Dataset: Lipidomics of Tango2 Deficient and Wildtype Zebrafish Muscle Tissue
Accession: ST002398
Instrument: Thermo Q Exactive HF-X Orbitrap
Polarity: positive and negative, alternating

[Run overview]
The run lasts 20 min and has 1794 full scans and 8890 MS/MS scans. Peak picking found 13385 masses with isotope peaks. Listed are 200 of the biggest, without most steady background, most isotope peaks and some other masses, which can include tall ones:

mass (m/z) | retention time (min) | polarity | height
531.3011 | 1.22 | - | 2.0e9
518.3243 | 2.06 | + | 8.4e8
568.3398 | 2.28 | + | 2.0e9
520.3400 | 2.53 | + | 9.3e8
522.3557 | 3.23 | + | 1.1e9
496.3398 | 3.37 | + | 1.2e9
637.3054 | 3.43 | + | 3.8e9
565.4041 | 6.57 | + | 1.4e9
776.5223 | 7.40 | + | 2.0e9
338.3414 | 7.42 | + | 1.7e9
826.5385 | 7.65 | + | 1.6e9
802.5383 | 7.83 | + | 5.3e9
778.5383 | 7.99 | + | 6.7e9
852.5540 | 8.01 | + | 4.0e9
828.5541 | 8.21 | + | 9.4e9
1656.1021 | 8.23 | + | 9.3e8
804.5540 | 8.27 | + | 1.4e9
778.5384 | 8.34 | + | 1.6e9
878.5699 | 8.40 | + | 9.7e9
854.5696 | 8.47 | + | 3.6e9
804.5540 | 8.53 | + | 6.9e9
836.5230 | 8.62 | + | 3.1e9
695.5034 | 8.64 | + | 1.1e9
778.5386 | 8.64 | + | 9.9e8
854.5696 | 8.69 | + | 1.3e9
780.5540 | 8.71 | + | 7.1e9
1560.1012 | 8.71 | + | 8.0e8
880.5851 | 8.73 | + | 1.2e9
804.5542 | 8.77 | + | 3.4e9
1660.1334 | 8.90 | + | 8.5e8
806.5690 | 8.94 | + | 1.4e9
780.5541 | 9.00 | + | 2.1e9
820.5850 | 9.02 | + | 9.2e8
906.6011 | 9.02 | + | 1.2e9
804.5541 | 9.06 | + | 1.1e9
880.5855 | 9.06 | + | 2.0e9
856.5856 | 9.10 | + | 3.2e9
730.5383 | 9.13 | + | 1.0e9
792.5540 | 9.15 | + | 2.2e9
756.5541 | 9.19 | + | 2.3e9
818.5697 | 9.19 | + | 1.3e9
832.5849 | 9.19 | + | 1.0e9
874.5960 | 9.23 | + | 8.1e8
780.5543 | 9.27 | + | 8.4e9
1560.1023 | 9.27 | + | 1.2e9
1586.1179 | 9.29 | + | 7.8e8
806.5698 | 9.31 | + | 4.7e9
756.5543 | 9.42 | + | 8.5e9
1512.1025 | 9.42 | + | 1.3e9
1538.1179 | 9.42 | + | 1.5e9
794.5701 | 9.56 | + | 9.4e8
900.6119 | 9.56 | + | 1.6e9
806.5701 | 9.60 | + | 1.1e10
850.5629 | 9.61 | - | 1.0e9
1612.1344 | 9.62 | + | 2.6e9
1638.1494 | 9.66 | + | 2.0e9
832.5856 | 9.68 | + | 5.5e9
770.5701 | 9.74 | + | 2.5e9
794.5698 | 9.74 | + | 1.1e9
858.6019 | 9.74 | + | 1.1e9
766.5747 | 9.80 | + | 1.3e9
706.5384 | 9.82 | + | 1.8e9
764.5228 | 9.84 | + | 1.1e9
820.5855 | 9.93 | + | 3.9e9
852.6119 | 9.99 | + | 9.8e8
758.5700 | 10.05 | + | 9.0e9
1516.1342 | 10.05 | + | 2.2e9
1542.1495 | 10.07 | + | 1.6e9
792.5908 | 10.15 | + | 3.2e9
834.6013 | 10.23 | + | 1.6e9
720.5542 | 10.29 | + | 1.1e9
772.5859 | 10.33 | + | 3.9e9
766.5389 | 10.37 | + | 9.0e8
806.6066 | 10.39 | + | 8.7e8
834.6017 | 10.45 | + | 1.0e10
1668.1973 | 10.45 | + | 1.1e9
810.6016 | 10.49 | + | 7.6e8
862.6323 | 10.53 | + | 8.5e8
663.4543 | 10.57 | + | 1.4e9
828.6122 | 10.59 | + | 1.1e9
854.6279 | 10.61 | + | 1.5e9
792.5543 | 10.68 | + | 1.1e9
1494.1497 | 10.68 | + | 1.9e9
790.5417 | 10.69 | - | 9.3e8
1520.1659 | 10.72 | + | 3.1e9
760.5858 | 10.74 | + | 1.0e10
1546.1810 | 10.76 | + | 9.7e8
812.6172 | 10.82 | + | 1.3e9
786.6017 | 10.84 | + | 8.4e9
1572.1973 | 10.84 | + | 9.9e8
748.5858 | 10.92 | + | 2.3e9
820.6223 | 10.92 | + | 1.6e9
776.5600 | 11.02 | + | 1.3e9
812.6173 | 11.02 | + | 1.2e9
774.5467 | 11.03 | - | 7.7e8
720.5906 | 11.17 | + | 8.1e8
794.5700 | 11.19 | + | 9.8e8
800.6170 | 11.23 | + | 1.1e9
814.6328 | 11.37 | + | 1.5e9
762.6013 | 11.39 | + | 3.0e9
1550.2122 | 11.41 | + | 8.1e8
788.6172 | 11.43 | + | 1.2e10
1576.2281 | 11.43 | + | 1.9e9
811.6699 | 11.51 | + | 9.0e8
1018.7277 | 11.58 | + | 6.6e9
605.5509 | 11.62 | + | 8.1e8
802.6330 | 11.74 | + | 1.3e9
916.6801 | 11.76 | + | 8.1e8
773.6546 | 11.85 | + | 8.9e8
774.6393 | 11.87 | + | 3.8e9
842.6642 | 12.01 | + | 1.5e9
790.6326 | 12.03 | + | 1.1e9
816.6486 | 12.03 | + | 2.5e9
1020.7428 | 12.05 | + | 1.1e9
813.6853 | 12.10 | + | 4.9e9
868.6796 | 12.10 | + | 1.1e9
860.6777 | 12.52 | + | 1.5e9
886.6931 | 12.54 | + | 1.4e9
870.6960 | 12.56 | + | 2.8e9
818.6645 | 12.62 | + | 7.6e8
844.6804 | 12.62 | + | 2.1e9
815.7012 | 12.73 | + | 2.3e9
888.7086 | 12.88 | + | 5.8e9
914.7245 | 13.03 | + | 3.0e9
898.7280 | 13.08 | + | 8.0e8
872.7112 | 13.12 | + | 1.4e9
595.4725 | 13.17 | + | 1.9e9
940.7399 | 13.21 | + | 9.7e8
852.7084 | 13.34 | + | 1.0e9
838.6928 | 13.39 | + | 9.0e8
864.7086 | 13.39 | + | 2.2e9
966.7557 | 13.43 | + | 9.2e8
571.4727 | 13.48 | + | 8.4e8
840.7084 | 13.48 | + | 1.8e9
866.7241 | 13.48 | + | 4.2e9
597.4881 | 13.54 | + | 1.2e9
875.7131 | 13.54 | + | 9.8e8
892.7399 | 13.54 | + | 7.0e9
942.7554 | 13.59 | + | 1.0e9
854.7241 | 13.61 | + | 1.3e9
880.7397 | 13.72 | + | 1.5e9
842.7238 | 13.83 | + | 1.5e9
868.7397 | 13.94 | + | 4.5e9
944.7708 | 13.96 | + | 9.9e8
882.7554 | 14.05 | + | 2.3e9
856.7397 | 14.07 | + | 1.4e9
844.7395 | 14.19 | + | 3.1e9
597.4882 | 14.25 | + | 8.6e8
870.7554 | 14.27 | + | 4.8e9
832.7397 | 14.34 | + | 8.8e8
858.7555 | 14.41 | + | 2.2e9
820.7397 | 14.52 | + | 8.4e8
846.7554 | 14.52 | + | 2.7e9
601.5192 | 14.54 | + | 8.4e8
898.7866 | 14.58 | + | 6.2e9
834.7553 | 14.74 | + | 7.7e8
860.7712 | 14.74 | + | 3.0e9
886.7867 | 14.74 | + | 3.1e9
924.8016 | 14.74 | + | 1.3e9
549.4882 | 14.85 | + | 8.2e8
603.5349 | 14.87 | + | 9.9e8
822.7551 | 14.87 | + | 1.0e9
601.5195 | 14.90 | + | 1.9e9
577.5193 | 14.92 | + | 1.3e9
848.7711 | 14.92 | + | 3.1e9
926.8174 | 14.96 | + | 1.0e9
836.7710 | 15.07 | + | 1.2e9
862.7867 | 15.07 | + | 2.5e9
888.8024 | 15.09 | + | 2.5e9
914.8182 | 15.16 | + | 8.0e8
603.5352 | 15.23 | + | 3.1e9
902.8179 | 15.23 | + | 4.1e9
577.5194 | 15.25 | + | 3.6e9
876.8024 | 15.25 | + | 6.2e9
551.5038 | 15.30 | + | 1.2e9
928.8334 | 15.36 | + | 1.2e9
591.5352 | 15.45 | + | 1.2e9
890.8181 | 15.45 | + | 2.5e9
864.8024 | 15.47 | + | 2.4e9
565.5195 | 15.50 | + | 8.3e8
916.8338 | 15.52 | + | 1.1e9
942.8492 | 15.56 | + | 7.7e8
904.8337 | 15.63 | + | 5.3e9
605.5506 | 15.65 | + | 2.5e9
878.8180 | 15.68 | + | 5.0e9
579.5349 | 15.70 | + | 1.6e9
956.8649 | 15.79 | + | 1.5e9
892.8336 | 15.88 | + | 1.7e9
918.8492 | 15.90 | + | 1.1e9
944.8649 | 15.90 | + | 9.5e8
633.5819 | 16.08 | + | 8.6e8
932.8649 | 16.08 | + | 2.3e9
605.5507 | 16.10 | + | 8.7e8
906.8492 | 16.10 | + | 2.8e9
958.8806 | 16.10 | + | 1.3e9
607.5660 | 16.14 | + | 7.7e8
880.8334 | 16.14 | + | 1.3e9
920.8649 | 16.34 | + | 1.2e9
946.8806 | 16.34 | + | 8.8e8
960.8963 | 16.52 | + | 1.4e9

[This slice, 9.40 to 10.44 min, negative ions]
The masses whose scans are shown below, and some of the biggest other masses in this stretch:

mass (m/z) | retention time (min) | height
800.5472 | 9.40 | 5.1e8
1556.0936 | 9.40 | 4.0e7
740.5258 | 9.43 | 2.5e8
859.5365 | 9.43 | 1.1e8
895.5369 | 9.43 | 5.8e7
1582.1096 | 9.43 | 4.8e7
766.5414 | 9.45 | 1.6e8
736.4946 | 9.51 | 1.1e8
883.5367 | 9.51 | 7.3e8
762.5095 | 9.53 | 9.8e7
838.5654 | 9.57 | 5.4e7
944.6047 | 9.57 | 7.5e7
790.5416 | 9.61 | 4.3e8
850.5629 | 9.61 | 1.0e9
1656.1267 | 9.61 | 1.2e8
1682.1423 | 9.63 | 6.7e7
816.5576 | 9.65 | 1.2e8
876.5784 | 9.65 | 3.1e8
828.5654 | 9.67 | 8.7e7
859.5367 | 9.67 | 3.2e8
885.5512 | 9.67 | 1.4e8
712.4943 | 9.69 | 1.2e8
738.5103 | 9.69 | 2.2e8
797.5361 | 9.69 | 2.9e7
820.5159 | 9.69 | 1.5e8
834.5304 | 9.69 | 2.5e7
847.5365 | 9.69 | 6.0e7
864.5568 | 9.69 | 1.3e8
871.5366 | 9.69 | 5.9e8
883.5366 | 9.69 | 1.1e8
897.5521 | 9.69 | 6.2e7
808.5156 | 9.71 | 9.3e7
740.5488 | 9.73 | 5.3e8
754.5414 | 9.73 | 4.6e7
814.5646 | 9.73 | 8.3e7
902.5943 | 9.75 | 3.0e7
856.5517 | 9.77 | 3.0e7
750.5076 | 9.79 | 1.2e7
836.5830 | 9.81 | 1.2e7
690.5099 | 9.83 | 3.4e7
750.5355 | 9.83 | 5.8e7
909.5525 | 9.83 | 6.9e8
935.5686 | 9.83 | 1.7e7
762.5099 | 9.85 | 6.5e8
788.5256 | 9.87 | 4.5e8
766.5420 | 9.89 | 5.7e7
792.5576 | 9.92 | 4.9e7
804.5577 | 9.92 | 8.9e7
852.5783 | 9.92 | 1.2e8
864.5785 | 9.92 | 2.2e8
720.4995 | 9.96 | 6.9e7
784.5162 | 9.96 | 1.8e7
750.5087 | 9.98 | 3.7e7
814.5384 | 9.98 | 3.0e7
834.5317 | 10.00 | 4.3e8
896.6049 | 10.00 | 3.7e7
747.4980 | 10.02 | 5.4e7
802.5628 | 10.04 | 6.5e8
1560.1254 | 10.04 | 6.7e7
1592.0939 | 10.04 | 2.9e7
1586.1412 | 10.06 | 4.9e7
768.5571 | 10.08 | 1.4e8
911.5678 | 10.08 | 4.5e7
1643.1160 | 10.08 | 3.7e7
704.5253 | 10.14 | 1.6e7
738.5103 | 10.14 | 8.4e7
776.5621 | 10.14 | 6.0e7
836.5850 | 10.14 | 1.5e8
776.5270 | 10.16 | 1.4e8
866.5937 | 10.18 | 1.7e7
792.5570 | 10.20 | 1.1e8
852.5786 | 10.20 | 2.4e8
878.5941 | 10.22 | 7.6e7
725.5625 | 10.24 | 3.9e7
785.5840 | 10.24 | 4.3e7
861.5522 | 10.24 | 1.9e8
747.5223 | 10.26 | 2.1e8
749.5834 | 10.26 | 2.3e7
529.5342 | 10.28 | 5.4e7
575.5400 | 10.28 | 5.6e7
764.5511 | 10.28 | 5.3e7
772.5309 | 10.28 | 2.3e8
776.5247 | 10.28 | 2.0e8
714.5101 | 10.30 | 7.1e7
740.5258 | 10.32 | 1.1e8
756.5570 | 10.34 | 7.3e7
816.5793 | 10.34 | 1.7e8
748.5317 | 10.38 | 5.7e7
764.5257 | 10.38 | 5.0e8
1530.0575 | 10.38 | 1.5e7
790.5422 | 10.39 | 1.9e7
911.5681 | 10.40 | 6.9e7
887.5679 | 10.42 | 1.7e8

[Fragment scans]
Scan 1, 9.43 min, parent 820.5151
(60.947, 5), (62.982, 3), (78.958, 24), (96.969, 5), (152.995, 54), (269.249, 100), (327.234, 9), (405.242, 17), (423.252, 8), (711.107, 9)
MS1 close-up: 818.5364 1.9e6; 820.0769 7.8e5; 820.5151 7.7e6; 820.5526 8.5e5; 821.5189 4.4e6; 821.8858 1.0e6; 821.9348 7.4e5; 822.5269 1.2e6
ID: Tentative composition C45H75NO10P-. This ion alone may not settle the call. Confidence 0.50.
Assigned peaks: 96.969 = H2O4P-; 269.249 = C17H33O2-; 327.234 = C22H31O2-; 405.242 = C20H38O6P-; 423.252 = C20H40O7P-

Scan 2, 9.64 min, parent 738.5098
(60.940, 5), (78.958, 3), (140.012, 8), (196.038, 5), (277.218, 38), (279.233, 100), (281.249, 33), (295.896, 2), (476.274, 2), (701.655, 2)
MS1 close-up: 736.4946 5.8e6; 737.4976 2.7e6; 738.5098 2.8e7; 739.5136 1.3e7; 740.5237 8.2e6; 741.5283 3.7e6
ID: Lipid: PE 18:2_18:2 (C41H74NO8P, [M-H]-).
Assigned peaks: 140.012 = C2H7NO4P-; 196.038 = C5H11NO5P-; 277.218 = C18H29O2-; 279.233 = C18H31O2-; 281.249 = C18H33O2-

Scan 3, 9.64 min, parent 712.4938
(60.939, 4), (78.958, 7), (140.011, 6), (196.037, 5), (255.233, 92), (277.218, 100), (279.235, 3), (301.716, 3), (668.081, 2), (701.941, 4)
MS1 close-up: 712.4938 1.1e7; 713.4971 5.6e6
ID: Fragments are those of a phosphatidylethanolamine. Mass fits PE 16:0_18:3, C39H72NO8P, as [M-H]-.
Assigned peaks: 255.233 = C16H31O2-; 277.218 = C18H29O2-

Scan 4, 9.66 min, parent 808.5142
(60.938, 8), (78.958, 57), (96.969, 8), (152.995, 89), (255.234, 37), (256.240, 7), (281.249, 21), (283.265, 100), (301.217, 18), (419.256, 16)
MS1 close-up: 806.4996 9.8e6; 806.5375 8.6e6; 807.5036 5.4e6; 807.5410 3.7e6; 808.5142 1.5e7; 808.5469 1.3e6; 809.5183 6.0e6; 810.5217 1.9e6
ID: Composition C44H75NO10P-; not identified further.

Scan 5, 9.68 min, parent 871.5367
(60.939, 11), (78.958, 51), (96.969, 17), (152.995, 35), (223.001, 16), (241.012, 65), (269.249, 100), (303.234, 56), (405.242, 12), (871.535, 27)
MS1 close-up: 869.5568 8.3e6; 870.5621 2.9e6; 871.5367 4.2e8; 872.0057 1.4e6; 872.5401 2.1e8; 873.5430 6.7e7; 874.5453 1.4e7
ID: Lipid: PI 17:0_20:4 (C46H81O13P, [M-H]-).
Assigned peaks: 241.012 = C6H10O8P-; 269.249 = C17H33O2-; 303.234 = C20H31O2-; 405.242 = C20H38O6P-; 871.535 = precursor

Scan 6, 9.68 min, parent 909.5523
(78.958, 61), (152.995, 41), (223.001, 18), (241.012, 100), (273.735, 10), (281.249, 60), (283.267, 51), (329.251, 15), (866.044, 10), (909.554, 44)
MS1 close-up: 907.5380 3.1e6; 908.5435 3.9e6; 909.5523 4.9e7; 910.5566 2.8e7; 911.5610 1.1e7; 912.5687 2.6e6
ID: phosphatidylinositol; PI 40:6; C49H83O13P; [M-H]-.
Assigned peaks: 223.001 = C6H8O7P-; 241.012 = C6H10O8P-; 281.249 = C18H33O2-; 329.251 = C22H33O2-; 909.554 = precursor

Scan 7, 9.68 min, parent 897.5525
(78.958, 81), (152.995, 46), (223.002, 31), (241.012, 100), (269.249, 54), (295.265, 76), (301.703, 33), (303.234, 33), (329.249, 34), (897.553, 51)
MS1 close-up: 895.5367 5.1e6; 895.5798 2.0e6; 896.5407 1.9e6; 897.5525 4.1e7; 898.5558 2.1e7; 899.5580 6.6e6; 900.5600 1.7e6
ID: PI 39:5, C48H83O13P, [M-H]-; phosphatidylinositol by its class-specific fragments.
Assigned peaks: 223.002 = C6H8O7P-; 241.012 = C6H10O8P-; 269.249 = C17H33O2-; 295.265 = C19H35O2-; 303.234 = C20H31O2-; 329.249 = C22H33O2-; 897.553 = precursor

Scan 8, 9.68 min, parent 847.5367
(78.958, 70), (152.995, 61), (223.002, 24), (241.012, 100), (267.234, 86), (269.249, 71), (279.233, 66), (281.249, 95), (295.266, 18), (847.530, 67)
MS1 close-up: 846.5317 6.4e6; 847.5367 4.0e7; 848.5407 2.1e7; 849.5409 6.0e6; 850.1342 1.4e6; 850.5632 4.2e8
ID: Fragments are those of a phosphatidylinositol. Mass fits PI 35:2, C44H81O13P, as [M-H]-.
Assigned peaks: 223.002 = C6H8O7P-; 241.012 = C6H10O8P-; 267.234 = C17H31O2-; 269.249 = C17H33O2-; 279.233 = C18H31O2-; 281.249 = C18H33O2-; 295.266 = C19H35O2-; 847.530 = precursor

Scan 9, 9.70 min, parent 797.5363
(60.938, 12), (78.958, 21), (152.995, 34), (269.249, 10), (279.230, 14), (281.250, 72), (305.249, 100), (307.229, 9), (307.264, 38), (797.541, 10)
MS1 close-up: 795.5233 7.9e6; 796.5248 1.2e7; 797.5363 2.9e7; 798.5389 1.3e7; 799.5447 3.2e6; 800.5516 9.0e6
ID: PG 18:1_20:3, C44H79O10P, [M-H]-; phosphatidylglycerol (or its isomer BMP) by its class-specific fragments.
Assigned peaks: 269.249 = C17H33O2-; 281.250 = C18H33O2-; 305.249 = C20H33O2-; 307.229 = C19H31O3-; 307.264 = C20H35O2-; 797.541 = precursor

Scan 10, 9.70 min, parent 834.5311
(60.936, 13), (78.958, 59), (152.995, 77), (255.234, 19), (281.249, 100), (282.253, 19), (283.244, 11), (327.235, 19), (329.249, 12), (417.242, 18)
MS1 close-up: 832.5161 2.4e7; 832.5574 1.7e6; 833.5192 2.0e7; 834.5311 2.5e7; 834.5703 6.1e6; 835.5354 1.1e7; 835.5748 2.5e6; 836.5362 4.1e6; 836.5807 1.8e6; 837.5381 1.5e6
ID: Composition C46H77NO10P-; not identified further. Confidence 0.95. Class: Glycerophospholipids. This ion alone may not settle the call.
Assigned peaks: 255.234 = C16H31O2-; 281.249 = C18H33O2-; 283.244 = C21H31-; 327.235 = C22H31O2-; 329.249 = C22H33O2-; 417.242 = C21H38O6P-

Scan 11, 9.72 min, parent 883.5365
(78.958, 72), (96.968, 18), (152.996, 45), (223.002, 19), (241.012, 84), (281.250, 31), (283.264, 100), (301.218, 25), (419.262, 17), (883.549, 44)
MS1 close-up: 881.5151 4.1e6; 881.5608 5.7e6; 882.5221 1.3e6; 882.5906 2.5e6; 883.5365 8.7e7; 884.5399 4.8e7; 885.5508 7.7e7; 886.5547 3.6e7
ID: The fragments point to phosphatidylinositol: PI 18:0_20:5, C47H81O13P, [M-H]-.
Assigned peaks: 223.002 = C6H8O7P-; 281.250 = C18H33O2-; 301.218 = C20H29O2-; 419.262 = C28H35O3-

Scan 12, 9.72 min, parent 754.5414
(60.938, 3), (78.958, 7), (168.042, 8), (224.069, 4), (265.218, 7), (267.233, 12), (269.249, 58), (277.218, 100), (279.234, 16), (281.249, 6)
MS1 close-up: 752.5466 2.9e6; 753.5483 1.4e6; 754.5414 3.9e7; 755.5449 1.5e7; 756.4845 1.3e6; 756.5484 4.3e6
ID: Ion C42H77NO8P-, likely [M-H]- of C42H78NO8P; structure open. Confidence 0.95.
Assigned peaks: 265.218 = C17H29O2-; 267.233 = C17H31O2-; 269.249 = C17H33O2-; 277.218 = C18H29O2-; 279.234 = C18H31O2-; 281.249 = C18H33O2-

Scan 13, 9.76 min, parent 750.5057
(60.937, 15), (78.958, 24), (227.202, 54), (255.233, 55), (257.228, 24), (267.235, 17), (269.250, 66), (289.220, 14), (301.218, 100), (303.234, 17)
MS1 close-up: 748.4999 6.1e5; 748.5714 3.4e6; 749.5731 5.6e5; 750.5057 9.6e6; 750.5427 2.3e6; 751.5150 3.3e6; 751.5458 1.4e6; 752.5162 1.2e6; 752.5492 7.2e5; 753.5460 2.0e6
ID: Lipid: PE 17:0_20:5 (C42H74NO8P, [M-H]-).
Assigned peaks: 227.202 = C14H27O2-; 257.228 = C19H29-; 267.235 = C17H31O2-; 269.250 = C17H33O2-; 289.220 = C19H29O2-; 301.218 = C20H29O2-; 303.234 = C20H31O2-

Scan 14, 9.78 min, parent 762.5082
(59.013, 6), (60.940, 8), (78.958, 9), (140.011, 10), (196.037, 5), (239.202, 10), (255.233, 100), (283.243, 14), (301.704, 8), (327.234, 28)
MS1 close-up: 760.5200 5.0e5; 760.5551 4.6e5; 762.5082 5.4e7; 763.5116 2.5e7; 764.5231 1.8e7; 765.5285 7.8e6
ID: [M-H]- of PE 16:0_22:6, C43H74NO8P (rule-based lipid annotation).
Assigned peaks: 255.233 = C16H31O2-; 283.243 = C21H31-; 327.234 = C22H31O2-

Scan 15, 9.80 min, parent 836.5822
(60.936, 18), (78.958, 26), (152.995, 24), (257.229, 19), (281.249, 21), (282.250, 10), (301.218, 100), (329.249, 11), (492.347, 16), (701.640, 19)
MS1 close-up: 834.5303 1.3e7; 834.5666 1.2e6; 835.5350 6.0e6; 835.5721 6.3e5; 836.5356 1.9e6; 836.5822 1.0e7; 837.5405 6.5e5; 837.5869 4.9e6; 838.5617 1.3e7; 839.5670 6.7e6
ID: [M+HCOO]- of PC O-38:6, C46H82NO7P. Confidence 0.97.
Assigned peaks: 257.229 = C19H29-; 281.249 = C18H33O2-; 301.218 = C20H29O2-; 329.249 = C22H33O2-; 492.347 = C25H51NO6P-

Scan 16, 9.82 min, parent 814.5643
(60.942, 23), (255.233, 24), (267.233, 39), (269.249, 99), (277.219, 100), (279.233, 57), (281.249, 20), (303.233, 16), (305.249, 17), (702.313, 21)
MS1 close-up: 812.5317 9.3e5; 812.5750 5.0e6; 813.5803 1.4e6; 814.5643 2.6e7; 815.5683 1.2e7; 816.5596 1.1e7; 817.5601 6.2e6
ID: Lipid: PC 35:3 (C43H80NO8P, [M+HCOO]-).
Assigned peaks: 269.249 = C17H33O2-; 277.219 = C18H29O2-; 279.233 = C18H31O2-; 281.249 = C18H33O2-; 305.249 = C20H33O2-

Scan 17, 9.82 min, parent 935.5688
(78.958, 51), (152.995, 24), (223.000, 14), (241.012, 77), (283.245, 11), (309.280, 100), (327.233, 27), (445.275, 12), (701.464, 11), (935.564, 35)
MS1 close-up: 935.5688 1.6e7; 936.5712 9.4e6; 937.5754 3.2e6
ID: Level 3: PI 20:1_22:6 | C51H85O13P | [M-H]-. Chain lengths come from the fragments; sn-positions and double-bond positions are open.
Assigned peaks: 241.012 = C6H10O8P-; 283.245 = C21H31-; 309.280 = C20H37O2-; 701.464 = C34H70O12P-; 935.564 = precursor

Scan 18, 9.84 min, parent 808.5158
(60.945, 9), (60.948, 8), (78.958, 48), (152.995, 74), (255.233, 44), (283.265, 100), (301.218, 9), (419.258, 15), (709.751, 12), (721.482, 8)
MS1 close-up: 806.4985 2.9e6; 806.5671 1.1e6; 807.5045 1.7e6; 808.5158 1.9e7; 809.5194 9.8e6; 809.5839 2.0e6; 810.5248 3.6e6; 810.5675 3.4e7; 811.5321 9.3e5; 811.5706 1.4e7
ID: Fragments are those of a phosphatidylserine. Mass fits PS 38:5, C44H76NO10P, as [M-H]-.
Assigned peaks: 255.233 = C16H31O2-; 283.265 = C18H35O2-; 301.218 = C20H29O2-; 419.258 = C21H40O6P-

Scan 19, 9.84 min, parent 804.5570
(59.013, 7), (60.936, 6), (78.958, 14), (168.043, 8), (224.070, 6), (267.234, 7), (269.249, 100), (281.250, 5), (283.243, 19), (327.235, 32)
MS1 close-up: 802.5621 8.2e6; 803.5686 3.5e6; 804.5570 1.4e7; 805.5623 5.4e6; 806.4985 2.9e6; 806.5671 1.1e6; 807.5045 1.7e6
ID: Ion C46H79NO8P-, likely [M-H]- of C46H80NO8P; structure open. Confidence 0.92. Class: Glycerophospholipids.
Assigned peaks: 168.043 = C4H11NO4P-; 224.070 = C7H15NO5P-; 267.234 = C17H31O2-; 269.249 = C17H33O2-; 281.250 = C18H33O2-; 283.243 = C21H31-; 327.235 = C22H31O2-

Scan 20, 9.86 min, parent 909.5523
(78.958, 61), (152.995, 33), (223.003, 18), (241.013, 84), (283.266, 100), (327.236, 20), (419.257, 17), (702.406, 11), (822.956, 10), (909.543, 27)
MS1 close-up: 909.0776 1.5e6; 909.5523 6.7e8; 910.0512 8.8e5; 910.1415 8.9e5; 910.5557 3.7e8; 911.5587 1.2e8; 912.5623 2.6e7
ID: Level 3: PI 18:0_22:6 | C49H83O13P | [M-H]-.
Assigned peaks: 223.003 = C6H8O7P-; 241.013 = C6H10O8P-; 283.266 = C18H35O2-

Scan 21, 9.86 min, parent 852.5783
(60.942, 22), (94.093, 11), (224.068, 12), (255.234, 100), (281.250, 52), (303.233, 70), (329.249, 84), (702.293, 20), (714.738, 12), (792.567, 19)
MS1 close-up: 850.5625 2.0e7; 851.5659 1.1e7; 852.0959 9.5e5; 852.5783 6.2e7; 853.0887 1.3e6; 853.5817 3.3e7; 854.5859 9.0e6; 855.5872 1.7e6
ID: Ion C47H83NO10P-, likely [M+HCOO]- of C46H82NO8P; structure open. Confidence 0.91. Class: Glycerophospholipids.
Assigned peaks: 255.234 = C16H31O2-; 281.250 = C18H33O2-; 303.233 = C20H31O2-; 329.249 = C22H33O2-

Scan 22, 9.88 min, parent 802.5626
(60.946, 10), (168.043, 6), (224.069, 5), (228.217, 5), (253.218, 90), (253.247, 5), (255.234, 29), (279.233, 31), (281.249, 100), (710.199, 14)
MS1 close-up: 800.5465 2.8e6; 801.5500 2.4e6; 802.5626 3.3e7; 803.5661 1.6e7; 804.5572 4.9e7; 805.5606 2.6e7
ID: Ion C43H81NO10P-, likely [M+HCOO]- of C42H80NO8P; structure open. Confidence 0.94. Class: Glycerophospholipids.
Assigned peaks: 253.218 = C16H29O2-; 255.234 = C16H31O2-; 281.249 = C18H33O2-

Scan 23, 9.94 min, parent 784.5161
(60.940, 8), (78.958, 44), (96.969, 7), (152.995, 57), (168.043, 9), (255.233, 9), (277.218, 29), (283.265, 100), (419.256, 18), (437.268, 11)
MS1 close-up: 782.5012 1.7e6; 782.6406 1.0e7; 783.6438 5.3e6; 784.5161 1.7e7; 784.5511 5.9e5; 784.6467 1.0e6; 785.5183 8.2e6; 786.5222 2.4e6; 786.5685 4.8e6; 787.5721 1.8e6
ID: Level 3: PS 18:0_18:3 | C42H76NO10P | [M-H]-.
Assigned peaks: 168.043 = C4H11NO4P-; 255.233 = C16H31O2-; 277.218 = C18H29O2-; 283.265 = C18H35O2-; 437.268 = C21H42O7P-

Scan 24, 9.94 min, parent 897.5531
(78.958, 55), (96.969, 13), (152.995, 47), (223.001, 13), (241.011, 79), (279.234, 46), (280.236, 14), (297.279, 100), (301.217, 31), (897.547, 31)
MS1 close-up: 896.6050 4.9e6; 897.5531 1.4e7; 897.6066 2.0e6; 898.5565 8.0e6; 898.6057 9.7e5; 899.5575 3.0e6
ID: PI 19:0_20:5, C48H83O13P, [M-H]-; phosphatidylinositol by its class-specific fragments.
Assigned peaks: 279.234 = C18H31O2-; 301.217 = C20H29O2-; 897.547 = precursor

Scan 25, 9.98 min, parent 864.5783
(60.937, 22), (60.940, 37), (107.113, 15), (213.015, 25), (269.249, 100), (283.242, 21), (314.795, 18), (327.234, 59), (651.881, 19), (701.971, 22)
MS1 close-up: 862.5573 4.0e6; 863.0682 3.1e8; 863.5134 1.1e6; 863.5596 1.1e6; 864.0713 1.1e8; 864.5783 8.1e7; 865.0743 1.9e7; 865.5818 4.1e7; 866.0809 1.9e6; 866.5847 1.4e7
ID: Tentative composition C48H83NO10P-. The spectrum may be mixed.

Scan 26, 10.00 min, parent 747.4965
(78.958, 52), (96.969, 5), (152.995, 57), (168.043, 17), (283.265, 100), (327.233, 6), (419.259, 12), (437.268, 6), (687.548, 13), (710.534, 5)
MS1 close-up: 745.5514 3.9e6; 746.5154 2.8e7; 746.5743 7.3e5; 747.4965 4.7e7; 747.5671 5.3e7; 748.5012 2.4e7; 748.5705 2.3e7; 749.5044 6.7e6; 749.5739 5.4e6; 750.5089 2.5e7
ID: Ion C43H72O8P-, likely [M-H]- of C43H73O8P; structure open. Confidence 0.83. Class: Glycerophospholipids. The spectrum may be mixed.
Assigned peaks: 168.043 = C8H8O4-•; 283.265 = C18H35O2-; 419.259 = C21H40O6P-; 437.268 = C21H42O7P-

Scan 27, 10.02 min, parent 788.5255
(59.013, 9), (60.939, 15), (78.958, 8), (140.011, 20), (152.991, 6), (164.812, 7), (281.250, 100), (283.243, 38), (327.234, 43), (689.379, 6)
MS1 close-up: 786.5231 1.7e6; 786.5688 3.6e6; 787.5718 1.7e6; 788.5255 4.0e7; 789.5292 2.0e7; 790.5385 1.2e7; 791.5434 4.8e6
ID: Fragments are those of a phosphatidylethanolamine. Mass fits PE 18:1_22:6, C45H76NO8P, as [M-H]-. Chain lengths come from the fragments; sn-positions and double-bond positions are open.
Assigned peaks: 281.250 = C18H33O2-; 327.234 = C22H31O2-

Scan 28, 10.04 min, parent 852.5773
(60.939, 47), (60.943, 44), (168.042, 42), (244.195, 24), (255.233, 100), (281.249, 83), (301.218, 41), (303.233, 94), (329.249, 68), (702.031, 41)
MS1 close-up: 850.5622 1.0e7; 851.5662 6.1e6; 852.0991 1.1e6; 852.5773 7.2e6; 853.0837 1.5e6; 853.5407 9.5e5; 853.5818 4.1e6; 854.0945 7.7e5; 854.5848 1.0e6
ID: Composition C47H83NO10P-; not identified further. Confidence 0.97. Class: Glycerophospholipids.
Assigned peaks: 255.233 = C16H31O2-; 281.249 = C18H33O2-; 301.218 = C20H29O2-; 303.233 = C20H31O2-; 329.249 = C22H33O2-

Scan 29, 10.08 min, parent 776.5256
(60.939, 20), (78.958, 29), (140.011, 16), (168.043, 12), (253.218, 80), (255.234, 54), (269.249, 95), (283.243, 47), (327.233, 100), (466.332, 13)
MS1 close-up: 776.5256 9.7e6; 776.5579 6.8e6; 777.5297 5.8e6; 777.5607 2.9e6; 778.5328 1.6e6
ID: The fragments point to phosphatidylethanolamine: PE 17:0_22:6, C44H76NO8P, [M-H]-. Double-bond positions are not determined.
Assigned peaks: 140.011 = C6H4O4-•; 168.043 = C4H11NO4P-; 253.218 = C16H29O2-; 255.234 = C16H31O2-; 269.249 = C17H33O2-; 466.332 = C23H49NO6P-

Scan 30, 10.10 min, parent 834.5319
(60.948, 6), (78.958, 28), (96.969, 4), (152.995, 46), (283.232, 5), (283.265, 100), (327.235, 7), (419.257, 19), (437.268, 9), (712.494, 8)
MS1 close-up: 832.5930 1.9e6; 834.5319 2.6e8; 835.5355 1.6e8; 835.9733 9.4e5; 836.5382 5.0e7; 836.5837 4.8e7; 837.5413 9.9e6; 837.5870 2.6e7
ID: Ion C46H77NO10P-, likely [M-H]- of C46H78NO10P; structure open. Confidence 0.93. Class: Glycerophospholipids. This scan alone may not settle the call.
Assigned peaks: 283.265 = C18H35O2-; 327.235 = C22H31O2-; 419.257 = C21H40O6P-; 437.268 = C21H42O7P-; 712.494 = C39H71NO8P-

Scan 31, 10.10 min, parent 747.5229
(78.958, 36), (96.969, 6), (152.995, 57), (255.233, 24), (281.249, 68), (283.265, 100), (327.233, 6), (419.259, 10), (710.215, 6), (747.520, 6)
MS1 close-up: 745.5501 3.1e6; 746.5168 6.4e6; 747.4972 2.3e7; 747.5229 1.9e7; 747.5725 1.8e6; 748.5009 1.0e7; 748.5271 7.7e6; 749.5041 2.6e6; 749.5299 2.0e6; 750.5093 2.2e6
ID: Ion C40H76O10P-, likely [M-H]- of C40H77O10P; structure open. Confidence 0.70. Class: Glycerophospholipids. The spectrum may be mixed.
Assigned peaks: 255.233 = C16H31O2-; 281.249 = C18H33O2-; 283.265 = C18H35O2-; 327.233 = C15H36O5P-; 419.259 = C21H40O6P-; 747.520 = precursor

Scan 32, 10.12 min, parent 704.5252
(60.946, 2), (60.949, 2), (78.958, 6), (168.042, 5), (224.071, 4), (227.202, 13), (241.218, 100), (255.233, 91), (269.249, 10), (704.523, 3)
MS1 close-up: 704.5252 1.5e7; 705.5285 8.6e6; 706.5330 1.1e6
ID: Ion C38H75NO8P-, likely [M-H]- of C38H76NO8P; structure open. Confidence 0.99. Class: Glycerophospholipids.
Structure candidates for C38H76NO8P [M-H]-, most likely first: PE-NMe2(16:0/15:0), CCCCCCCCCCCCCCCC(=O)OCC(COP(=O)(O)OCCN(C)C)OC(=O)CCCCCCCCCCCCCC 0.13; something else 0.87
Assigned peaks: 241.218 = C15H29O2-; 255.233 = C16H31O2-; 269.249 = C17H33O2-; 704.523 = precursor

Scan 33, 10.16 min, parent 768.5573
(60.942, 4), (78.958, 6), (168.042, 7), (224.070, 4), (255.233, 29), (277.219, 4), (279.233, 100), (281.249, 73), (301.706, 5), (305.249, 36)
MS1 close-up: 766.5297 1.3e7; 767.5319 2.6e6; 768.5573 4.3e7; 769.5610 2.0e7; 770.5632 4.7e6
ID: [M-H]- of PE 38:3, C43H80NO8P. Confidence 0.95.
Assigned peaks: 224.070 = C7H15NO5P-; 255.233 = C16H31O2-; 277.219 = C18H29O2-; 279.233 = C18H31O2-; 281.249 = C18H33O2-

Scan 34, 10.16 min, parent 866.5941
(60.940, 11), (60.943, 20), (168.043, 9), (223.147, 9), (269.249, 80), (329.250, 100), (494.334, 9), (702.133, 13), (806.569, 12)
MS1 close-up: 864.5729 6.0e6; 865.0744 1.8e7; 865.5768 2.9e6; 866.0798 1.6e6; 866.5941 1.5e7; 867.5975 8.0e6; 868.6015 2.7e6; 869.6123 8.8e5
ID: Level 3: PC 17:0_22:5 | C47H84NO8P | [M+HCOO]-. Chain lengths come from the fragments; sn-positions and double-bond positions are open.
Assigned peaks: 168.043 = C4H11NO4P-; 223.147 = C10H24O3P-; 329.250 = C22H33O2-

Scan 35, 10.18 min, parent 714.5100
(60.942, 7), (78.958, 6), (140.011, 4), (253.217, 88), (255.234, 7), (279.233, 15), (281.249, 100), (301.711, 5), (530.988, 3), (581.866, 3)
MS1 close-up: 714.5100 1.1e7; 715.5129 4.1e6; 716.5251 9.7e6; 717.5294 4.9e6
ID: [M-H]- of PE 16:1_18:1, C39H74NO8P (rule-based lipid annotation). Chain lengths come from the fragments; sn-positions and double-bond positions are open.
Assigned peaks: 253.217 = C16H29O2-; 255.234 = C16H31O2-; 279.233 = C18H31O2-; 281.249 = C18H33O2-

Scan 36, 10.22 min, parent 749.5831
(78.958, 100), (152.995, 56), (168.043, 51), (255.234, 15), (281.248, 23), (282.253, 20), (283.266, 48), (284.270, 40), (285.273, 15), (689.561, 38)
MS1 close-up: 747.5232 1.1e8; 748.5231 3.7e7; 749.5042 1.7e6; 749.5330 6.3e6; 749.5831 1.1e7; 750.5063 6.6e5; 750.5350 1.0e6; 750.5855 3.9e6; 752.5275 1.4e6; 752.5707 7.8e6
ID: Lipid: SM 34:0;O2 (C39H81N2O6P, [M+HCOO]-).
Assigned peaks: 255.234 = C16H31O2-; 283.266 = C18H35O2-; 689.561 = C38H78N2O6P-

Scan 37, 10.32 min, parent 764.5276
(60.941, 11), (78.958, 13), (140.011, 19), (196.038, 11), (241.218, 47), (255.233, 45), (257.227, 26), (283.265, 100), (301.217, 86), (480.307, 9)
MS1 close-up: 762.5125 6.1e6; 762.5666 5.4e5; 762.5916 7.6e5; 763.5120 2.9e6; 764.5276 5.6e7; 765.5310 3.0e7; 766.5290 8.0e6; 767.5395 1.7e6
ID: The fragments point to phosphatidylethanolamine: PE 18:0_20:5, C43H76NO8P, [M-H]-.
Assigned peaks: 140.011 = C6H4O4-•; 196.038 = C5H11NO5P-; 241.218 = C15H29O2-; 255.233 = C16H31O2-; 283.265 = C18H35O2-

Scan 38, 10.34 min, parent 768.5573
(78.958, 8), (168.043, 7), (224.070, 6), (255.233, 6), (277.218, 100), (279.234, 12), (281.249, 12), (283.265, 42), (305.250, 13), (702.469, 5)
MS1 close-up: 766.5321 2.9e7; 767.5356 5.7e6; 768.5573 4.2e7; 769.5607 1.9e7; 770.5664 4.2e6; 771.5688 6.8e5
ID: Ion C43H79NO8P-, likely [M-H]- of C43H80NO8P; structure open. Confidence 0.90. Class: Glycerophospholipids.
Structure candidates for C43H80NO8P [M-H]-, most likely first: PE-NMe2(18:3(9Z,12Z,15Z)/18:0), CCC=CCC=CCC=CCCCCCCCC(=O)OCC(COP(=O)(O)OCCN(C)C)OC(=O)CCCCCCCCCCCCCCCCC 0.29; something else 0.71
Assigned peaks: 168.043 = C4H11NO4P-; 224.070 = C7H15NO5P-; 255.233 = C16H31O2-; 277.218 = C18H29O2-; 279.234 = C18H31O2-; 281.249 = C18H33O2-; 283.265 = C18H35O2-; 305.250 = C20H33O2-

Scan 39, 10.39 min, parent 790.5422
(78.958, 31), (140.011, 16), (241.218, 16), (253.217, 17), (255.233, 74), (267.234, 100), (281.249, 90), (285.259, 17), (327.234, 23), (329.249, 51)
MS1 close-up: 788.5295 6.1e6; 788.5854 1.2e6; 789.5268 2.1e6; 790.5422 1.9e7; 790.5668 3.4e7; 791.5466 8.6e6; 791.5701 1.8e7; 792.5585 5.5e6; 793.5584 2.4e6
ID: Ion C45H77NO8P-, likely [M-H]- of C45H78NO8P; structure open. Confidence 0.80. The spectrum may be mixed.
Assigned peaks: 140.011 = C6H4O4-•; 241.218 = C15H29O2-; 253.217 = C16H29O2-; 255.233 = C16H31O2-; 267.234 = C17H31O2-; 281.249 = C18H33O2-; 285.259 = C21H33-; 327.234 = C22H31O2-; 329.249 = C22H33O2-

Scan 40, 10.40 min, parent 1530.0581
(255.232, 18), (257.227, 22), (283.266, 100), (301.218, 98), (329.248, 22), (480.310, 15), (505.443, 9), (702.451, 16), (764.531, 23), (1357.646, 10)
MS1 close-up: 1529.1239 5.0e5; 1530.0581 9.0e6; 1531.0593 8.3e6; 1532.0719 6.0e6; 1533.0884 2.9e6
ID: Comes out with scan 37, and the two masses fit one molecule, C43H76NO8P, as [M-H]- there and [2M-H]- here. [2M-H]- of PE 38:5, C43H76NO8P. This ion alone may not settle the call. Confidence 0.92.
Assigned peaks: 283.266 = C18H35O2-

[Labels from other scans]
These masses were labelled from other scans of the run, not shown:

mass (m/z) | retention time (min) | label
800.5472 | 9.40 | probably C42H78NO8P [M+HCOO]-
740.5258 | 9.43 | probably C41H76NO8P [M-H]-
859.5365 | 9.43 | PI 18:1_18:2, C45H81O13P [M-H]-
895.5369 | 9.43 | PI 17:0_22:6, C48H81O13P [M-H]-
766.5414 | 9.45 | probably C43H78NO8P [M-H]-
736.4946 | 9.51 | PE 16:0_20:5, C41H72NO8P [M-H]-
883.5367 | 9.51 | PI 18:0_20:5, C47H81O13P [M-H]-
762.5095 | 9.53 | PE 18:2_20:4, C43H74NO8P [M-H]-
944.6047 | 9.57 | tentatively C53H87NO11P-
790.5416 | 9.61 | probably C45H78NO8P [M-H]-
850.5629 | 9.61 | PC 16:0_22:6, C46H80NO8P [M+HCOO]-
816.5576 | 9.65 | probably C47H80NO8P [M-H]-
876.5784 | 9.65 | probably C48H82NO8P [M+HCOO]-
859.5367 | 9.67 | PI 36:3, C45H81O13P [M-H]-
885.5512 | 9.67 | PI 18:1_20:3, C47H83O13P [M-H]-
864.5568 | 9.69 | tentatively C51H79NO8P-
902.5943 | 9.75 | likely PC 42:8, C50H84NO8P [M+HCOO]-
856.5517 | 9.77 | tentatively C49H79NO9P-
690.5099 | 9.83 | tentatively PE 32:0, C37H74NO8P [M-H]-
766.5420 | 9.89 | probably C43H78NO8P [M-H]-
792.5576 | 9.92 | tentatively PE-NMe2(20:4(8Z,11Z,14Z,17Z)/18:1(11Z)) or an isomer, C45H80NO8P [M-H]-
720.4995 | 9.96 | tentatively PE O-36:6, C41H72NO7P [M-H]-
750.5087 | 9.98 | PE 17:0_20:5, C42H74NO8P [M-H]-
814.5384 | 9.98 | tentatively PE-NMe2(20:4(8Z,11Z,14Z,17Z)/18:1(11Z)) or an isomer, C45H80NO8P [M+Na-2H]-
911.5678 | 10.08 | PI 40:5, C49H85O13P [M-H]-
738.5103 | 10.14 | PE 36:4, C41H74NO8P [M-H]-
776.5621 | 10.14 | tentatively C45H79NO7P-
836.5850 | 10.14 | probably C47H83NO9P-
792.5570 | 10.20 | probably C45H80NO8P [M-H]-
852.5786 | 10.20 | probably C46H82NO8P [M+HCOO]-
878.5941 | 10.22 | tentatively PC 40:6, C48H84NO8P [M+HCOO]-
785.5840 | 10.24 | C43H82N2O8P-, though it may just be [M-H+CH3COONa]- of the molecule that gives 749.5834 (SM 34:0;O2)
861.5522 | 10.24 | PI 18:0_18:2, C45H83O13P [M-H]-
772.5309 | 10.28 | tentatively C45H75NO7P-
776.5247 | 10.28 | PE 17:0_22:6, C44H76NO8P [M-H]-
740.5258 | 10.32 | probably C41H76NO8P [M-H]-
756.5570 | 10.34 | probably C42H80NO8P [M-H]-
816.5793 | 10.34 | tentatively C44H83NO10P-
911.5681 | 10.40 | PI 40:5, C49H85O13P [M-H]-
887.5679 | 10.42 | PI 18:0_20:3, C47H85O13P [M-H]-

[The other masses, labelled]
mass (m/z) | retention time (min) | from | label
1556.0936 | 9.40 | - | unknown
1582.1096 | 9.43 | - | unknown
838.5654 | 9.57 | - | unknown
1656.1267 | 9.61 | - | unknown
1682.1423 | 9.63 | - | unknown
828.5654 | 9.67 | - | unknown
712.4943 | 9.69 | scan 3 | PE 16:0_18:3, C39H72NO8P [M-H]-
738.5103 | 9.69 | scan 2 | PE 18:2_18:2, C41H74NO8P [M-H]-
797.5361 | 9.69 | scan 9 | PG 18:1_20:3 or its isomer BMP, C44H79O10P [M-H]-
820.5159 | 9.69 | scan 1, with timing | tentatively C45H75NO10P-, though it may just be [M-H+CH3COONa]- of the molecule that gives 738.5103 (PE 18:2_18:2)
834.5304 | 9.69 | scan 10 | probably C46H77NO10P-
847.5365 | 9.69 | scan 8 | PI 35:2, C44H81O13P [M-H]-
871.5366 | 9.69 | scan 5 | PI 17:0_20:4, C46H81O13P [M-H]-
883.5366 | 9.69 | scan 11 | PI 18:0_20:5, C47H81O13P [M-H]-
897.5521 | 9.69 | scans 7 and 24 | PI 39:5, C48H83O13P [M-H]-
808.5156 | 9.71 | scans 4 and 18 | PS 38:5, C44H76NO10P [M-H]-
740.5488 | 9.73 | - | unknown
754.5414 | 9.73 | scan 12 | probably C42H78NO8P [M-H]-
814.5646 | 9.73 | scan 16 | PC 35:3, C43H80NO8P [M+HCOO]-
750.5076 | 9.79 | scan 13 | PE 17:0_20:5, C42H74NO8P [M-H]-
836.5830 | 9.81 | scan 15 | PC O-38:6, C46H82NO7P [M+HCOO]-
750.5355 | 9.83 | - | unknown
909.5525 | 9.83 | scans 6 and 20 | PI 40:6, C49H83O13P [M-H]-
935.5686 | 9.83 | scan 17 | PI 20:1_22:6, C51H85O13P [M-H]-
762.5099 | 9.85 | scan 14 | PE 16:0_22:6, C43H74NO8P [M-H]-
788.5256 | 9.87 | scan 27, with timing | PE 18:1_22:6, C45H76NO8P [M-H]-, though it may just be [M+Na-2H]- of the molecule that gives 766.5420 (C43H78NO8P)
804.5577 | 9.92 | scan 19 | probably C46H80NO8P [M-H]-
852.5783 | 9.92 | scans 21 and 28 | probably C46H82NO8P [M+HCOO]-
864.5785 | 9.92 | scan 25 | tentatively C48H83NO10P- (the spectrum may be mixed)
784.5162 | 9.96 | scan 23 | PS 18:0_18:3, C42H76NO10P [M-H]-
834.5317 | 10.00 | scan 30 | probably C46H78NO10P [M-H]-
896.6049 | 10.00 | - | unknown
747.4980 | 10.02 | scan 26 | probably C43H73O8P [M-H]- (the spectrum may be mixed)
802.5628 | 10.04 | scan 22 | probably C42H80NO8P [M+HCOO]-
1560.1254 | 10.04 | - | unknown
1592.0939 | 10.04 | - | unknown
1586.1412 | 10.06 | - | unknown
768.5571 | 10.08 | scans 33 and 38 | PE 38:3, C43H80NO8P [M-H]-
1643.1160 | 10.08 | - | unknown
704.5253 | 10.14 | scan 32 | probably C38H76NO8P [M-H]-
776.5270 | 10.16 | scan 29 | PE 17:0_22:6, C44H76NO8P [M-H]-
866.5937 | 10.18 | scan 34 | PC 17:0_22:5, C47H84NO8P [M+HCOO]-
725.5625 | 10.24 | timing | probably [M+Na-2H]- of the molecule that gives 749.5834 (SM 34:0;O2)
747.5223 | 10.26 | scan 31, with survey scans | probably an isotope peak of 746.5154, and not the ion that its scan alone suggests
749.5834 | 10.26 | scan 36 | SM 34:0;O2, C39H81N2O6P [M+HCOO]-
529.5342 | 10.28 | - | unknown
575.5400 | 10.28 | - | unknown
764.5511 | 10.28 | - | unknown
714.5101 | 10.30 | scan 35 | PE 16:1_18:1, C39H74NO8P [M-H]-
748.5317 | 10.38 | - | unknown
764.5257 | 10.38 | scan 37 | PE 18:0_20:5, C43H76NO8P [M-H]-
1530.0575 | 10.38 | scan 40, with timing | probably [2M-H]- of the molecule that gives 764.5257 (PE 18:0_20:5)
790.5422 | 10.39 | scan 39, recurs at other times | probably C45H78NO8P [M-H]- (the spectrum may be mixed) (perhaps background, or a peak's tail)

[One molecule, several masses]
- At 10.26 min, 2 masses probably come from one molecule, SM 34:0;O2 (C39H81N2O6P): 749.5834 [M+HCOO]- and 725.5625 [M+Na-2H]-.
- At 10.38 min, 2 masses probably come from one molecule, PE 18:0_20:5 (C43H76NO8P): 764.5257 [M-H]- and 1530.0575 [2M-H]-.